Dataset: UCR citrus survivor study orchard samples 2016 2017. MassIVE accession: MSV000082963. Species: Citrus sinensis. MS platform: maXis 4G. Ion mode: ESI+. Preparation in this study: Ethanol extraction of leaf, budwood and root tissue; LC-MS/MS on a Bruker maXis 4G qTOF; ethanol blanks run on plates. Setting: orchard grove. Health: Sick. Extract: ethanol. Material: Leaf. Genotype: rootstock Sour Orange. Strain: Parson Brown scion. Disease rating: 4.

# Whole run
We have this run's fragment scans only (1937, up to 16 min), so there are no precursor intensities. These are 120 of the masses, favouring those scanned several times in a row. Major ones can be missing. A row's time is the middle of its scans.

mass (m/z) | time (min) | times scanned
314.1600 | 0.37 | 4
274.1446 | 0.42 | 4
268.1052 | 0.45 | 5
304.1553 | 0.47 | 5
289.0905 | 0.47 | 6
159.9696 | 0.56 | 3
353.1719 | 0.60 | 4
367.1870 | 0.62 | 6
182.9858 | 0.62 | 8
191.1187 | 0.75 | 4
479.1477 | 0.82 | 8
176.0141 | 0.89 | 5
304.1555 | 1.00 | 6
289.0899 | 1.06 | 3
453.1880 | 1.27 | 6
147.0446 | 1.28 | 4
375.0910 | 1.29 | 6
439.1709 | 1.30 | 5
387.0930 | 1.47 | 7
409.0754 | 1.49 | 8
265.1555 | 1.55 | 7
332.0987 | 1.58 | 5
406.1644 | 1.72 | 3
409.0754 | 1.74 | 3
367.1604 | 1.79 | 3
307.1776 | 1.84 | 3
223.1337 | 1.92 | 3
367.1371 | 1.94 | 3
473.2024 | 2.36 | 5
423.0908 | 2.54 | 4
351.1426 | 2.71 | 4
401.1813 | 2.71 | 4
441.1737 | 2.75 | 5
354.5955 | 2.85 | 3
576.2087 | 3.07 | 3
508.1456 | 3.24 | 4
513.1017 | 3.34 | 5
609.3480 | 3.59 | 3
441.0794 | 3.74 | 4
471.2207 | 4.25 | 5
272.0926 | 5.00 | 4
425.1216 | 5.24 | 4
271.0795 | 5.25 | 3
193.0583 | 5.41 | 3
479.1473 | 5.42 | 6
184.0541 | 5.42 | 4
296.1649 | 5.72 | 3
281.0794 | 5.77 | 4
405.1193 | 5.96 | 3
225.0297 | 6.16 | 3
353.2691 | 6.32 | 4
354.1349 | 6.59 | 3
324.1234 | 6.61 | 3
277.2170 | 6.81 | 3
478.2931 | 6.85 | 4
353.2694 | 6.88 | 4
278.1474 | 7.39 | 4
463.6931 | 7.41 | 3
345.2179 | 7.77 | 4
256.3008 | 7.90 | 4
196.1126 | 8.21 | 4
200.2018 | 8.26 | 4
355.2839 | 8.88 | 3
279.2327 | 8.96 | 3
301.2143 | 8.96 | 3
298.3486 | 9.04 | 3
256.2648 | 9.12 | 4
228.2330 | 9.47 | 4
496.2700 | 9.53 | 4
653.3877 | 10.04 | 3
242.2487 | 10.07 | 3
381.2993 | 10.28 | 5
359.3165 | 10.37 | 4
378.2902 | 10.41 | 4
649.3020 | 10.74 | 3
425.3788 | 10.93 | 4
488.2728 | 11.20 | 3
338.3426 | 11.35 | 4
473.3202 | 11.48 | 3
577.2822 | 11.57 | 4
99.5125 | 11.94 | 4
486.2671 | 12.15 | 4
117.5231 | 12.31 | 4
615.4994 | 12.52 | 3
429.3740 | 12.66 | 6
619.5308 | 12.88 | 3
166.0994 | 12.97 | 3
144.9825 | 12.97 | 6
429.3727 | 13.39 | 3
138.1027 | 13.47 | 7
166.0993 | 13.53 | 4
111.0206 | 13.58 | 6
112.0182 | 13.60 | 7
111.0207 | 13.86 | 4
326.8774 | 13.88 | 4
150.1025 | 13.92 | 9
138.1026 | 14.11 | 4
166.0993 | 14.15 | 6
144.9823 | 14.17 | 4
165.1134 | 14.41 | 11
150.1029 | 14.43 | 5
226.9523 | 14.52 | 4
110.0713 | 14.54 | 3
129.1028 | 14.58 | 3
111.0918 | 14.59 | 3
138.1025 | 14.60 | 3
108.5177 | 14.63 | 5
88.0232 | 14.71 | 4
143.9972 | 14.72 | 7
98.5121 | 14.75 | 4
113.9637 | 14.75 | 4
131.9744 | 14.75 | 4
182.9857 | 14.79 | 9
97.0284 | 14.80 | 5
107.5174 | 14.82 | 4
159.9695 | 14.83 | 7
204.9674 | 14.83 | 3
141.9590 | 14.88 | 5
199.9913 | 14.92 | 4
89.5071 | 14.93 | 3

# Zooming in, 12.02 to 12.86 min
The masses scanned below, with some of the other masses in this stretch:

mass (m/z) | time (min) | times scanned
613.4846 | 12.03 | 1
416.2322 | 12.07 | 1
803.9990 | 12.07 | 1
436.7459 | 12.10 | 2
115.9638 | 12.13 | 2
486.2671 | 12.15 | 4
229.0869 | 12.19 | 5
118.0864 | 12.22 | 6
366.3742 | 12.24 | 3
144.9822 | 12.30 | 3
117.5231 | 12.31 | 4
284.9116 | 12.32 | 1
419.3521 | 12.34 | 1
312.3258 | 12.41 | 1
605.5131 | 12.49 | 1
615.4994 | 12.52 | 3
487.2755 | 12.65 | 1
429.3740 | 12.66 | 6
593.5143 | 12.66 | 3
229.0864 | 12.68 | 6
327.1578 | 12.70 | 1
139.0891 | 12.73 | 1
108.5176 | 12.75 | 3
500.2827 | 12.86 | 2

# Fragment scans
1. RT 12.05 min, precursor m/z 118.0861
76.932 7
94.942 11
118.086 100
Tentative composition C5H12NO2+.

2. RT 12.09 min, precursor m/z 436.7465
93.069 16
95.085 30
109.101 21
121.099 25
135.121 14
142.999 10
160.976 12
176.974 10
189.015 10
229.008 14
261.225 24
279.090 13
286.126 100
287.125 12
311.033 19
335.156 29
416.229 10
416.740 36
Mass differences fit HF to 416.740. Low-mass fragments fit 95.085 C7H11+.

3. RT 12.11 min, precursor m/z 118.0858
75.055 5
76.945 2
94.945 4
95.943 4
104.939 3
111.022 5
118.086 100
Tentative composition C5H12NO2+.

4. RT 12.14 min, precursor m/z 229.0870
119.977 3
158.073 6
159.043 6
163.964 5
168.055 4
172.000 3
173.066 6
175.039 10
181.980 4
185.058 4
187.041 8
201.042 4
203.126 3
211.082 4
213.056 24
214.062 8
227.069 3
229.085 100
Likely formula C14H12O3 ([M+H]+, ion C14H13O3+).
Peak assignments:
- 229.085 = C14H13O3+ (precursor)
- 213.056 = C13H9O3+ loss of CH4
- 185.058 = C12H9O2+ loss of C2H4O
- 175.039 = C10H7O3+ loss of C4H6
- 159.043 = C10H7O2+ loss of C4H6O

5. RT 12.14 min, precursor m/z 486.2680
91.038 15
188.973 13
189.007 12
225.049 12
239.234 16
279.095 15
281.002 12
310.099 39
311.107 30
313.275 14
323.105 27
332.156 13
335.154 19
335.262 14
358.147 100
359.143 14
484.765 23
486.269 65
Low-mass fragments fit 91.038 C3H7O3+.

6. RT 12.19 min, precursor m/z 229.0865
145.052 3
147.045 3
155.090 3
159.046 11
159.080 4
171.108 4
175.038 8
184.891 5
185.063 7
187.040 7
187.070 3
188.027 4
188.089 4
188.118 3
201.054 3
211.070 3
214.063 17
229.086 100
Likely formula C14H12O3 ([M+H]+, ion C14H13O3+).

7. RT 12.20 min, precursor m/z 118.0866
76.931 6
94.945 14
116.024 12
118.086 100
Tentative composition C5H12NO2+.

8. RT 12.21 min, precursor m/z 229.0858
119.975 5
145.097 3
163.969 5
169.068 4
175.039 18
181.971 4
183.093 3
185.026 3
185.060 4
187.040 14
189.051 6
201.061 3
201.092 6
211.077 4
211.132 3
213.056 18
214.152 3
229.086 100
Likely formula C14H12O3 ([M+H]+, ion C14H13O3+).

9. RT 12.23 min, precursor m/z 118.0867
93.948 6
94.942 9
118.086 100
Composition C5H12NO2+; not identified further. A better scan would help confirm this.

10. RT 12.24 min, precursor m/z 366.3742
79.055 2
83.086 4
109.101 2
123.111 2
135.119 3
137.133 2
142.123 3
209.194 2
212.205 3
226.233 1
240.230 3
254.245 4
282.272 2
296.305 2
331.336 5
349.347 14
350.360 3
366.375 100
Tentative composition C24H48NO+.
Peak assignments:
- 366.375 = C24H48NO+ (precursor)
- 349.347 = C24H45O+ loss of NH3
- 331.336 = C24H43+ loss of H2O + NH3
- 254.245 = C16H32NO+ loss of C8H16
- 240.230 = C15H30NO+ loss of C9H18
- 142.123 = C8H16NO+
- 137.133 = C10H17+
- 109.101 = C8H13+
- 83.086 = C6H11+
- 79.055 = C6H7+

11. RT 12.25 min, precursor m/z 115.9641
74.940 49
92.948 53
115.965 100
Reads as inorganic or metal-containing ion. A better scan would help confirm this.

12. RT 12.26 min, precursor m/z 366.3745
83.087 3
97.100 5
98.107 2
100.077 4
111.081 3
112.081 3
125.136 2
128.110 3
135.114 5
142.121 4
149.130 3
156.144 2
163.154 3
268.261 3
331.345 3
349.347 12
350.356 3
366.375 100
Likely the lipid FA 24:1 amide (C24H47NO, [M+H]+).

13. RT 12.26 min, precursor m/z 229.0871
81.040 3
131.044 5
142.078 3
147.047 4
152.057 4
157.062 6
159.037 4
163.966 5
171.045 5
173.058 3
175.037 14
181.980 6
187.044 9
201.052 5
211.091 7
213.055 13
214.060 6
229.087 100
Tentative composition C14H13O3+.

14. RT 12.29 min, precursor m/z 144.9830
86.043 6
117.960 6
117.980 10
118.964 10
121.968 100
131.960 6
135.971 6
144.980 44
Tentative composition C5H2N2NaS+. A better scan would help confirm this. Much of the strong signal is not assigned to this ion.

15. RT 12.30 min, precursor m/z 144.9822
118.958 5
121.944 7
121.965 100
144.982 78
Tentative composition C5H2N2NaS+. A better scan would help confirm this. Much of the strong signal is not assigned to this ion.

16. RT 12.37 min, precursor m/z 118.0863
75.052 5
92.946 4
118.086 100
Composition C5H12NO2+; not identified further.

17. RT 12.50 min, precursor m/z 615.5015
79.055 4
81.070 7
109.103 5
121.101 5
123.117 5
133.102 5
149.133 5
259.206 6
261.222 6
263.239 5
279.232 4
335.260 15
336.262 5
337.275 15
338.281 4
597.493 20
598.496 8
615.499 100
Composition C39H67O5+; not identified further.
Peak assignments:
- 615.499 = C39H67O5+ (precursor)
- 337.275 = C21H37O3+
- 335.260 = C21H35O3+
- 279.232 = C18H31O2+
- 261.222 = C18H29O+
- 259.206 = C18H27O+
- 149.133 = C11H17+
- 133.102 = C10H13+
- 123.117 = C9H15+
- 121.101 = C9H13+
- 81.070 = C6H9+
- 79.055 = C6H7+

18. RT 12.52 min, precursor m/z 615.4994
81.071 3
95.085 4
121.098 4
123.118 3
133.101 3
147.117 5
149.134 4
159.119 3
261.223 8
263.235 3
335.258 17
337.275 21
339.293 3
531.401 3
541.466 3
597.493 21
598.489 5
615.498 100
Composition C39H67O5+; not identified further.
Peak assignments:
- 615.498 = C39H67O5+ (precursor)
- 531.401 = C33H55O5+ loss of C6H12
- 337.275 = C21H37O3+
- 335.258 = C21H35O3+
- 263.235 = C18H31O+
- 147.117 = C11H15+
- 133.101 = C10H13+
- 95.085 = C7H11+
- 81.071 = C6H9+

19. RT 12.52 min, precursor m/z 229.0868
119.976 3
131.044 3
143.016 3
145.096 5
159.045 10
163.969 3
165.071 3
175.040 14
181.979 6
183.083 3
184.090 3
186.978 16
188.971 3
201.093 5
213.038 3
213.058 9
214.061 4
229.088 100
Tentative composition C14H13O3+.

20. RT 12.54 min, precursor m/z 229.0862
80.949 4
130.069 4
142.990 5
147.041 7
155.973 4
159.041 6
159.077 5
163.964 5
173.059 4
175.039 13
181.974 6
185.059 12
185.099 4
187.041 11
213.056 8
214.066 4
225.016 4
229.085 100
Composition C14H13O3+; not identified further.

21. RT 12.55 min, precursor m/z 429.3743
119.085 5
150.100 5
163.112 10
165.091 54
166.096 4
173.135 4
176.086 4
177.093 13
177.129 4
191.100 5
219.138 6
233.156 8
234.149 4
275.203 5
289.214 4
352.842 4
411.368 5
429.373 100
Tentative composition C29H49O2+.
Peak assignments:
- 429.373 = C29H49O2+ (precursor)
- 289.214 = C19H29O2+ loss of C10H20
- 219.138 = C14H19O2+
- 165.091 = C10H13O2+
- 163.112 = C11H15O+
- 119.085 = C9H11+

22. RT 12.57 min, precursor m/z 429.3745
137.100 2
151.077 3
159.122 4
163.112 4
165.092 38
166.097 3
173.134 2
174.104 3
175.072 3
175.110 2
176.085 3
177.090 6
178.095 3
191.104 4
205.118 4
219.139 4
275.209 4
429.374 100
Tentative composition C29H49O2+.
Peak assignments:
- 429.374 = C29H49O2+ (precursor)
- 219.139 = C14H19O2+
- 177.090 = C11H13O2+
- 173.134 = C13H17+
- 165.092 = C10H13O2+
- 163.112 = C11H15O+

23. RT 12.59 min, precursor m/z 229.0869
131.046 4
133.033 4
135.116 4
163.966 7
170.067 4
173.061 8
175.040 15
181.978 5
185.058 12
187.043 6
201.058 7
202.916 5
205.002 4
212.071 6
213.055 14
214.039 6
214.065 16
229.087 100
Composition C14H13O3+; not identified further. A better scan would help confirm this.

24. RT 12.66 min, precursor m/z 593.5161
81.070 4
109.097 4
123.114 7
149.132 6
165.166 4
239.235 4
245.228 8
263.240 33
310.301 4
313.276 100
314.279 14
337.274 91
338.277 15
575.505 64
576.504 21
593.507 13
Tentative composition C37H69O5+.
Peak assignments:
- 593.507 = C37H69O5+ (precursor)
- 575.505 = C37H67O4+ loss of H2O
- 337.274 = C21H37O3+
- 313.276 = C19H37O3+
- 239.235 = C16H31O+
- 149.132 = C11H17+
- 81.070 = C6H9+

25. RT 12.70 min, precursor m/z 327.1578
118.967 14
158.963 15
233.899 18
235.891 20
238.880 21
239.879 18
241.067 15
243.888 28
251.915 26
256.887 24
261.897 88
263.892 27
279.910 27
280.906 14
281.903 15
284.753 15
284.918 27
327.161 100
Tentative composition C20H23O4+. A better scan would help confirm this. Much of the strong signal is not assigned to this ion.

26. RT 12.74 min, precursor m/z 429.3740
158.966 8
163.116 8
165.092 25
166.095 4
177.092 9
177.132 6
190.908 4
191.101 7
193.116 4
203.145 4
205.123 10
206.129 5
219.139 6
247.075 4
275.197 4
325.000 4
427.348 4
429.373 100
Tentative composition C29H49O2+.

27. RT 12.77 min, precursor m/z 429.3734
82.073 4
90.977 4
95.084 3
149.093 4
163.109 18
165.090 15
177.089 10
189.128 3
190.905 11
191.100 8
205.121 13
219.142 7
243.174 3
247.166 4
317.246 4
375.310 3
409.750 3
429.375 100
Tentative composition C29H49O2+.

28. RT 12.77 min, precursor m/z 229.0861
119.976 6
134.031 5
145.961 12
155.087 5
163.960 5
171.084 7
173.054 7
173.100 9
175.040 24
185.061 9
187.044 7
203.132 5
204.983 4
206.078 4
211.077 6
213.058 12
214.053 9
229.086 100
Tentative composition C14H13O3+.

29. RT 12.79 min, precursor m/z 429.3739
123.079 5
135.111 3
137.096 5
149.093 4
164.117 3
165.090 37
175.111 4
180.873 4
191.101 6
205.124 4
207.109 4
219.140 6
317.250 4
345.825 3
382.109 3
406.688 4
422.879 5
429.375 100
Tentative composition C29H49O2+.
Peak assignments:
- 429.375 = C29H49O2+ (precursor)
- 317.250 = C21H33O2+ loss of C8H16
- 205.124 = C13H17O2+
- 175.111 = C12H15O+
- 165.090 = C10H13O2+
- 137.096 = C9H13O+

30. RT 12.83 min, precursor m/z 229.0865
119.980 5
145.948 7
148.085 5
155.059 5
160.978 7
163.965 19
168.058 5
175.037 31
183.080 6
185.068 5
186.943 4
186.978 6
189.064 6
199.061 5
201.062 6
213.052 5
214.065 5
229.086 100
Tentative composition C14H13O3+.

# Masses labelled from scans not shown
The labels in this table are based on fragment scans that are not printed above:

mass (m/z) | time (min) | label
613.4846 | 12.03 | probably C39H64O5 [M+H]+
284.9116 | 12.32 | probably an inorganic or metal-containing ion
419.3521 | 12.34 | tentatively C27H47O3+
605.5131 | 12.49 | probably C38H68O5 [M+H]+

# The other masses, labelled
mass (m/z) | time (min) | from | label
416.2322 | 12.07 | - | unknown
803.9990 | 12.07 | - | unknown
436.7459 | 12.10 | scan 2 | unknown
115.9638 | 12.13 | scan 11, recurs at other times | probably an inorganic or metal-containing ion (perhaps background, or a peak's tail)
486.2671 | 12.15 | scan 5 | unknown
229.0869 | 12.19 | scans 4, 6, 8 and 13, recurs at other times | probably C14H12O3 [M+H]+ (perhaps background, or a peak's tail)
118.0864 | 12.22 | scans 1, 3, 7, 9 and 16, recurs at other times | tentatively C5H12NO2+ (perhaps background, or a peak's tail)
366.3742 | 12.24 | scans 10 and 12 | likely FA 24:1 amide, C24H47NO [M+H]+, usually a lab contaminant
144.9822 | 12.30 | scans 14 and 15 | tentatively C5H2N2NaS+ (the spectrum may be mixed)
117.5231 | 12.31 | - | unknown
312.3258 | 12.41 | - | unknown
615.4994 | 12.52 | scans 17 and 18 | C39H67O5+
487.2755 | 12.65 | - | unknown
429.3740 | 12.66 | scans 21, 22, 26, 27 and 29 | tentatively C29H49O2+
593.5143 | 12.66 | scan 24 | tentatively C37H69O5+
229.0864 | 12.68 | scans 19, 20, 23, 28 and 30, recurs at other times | tentatively C14H13O3+ (perhaps background, or a peak's tail)
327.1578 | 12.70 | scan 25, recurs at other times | tentatively C20H23O4+ (the spectrum may be mixed) (perhaps background, or a peak's tail)
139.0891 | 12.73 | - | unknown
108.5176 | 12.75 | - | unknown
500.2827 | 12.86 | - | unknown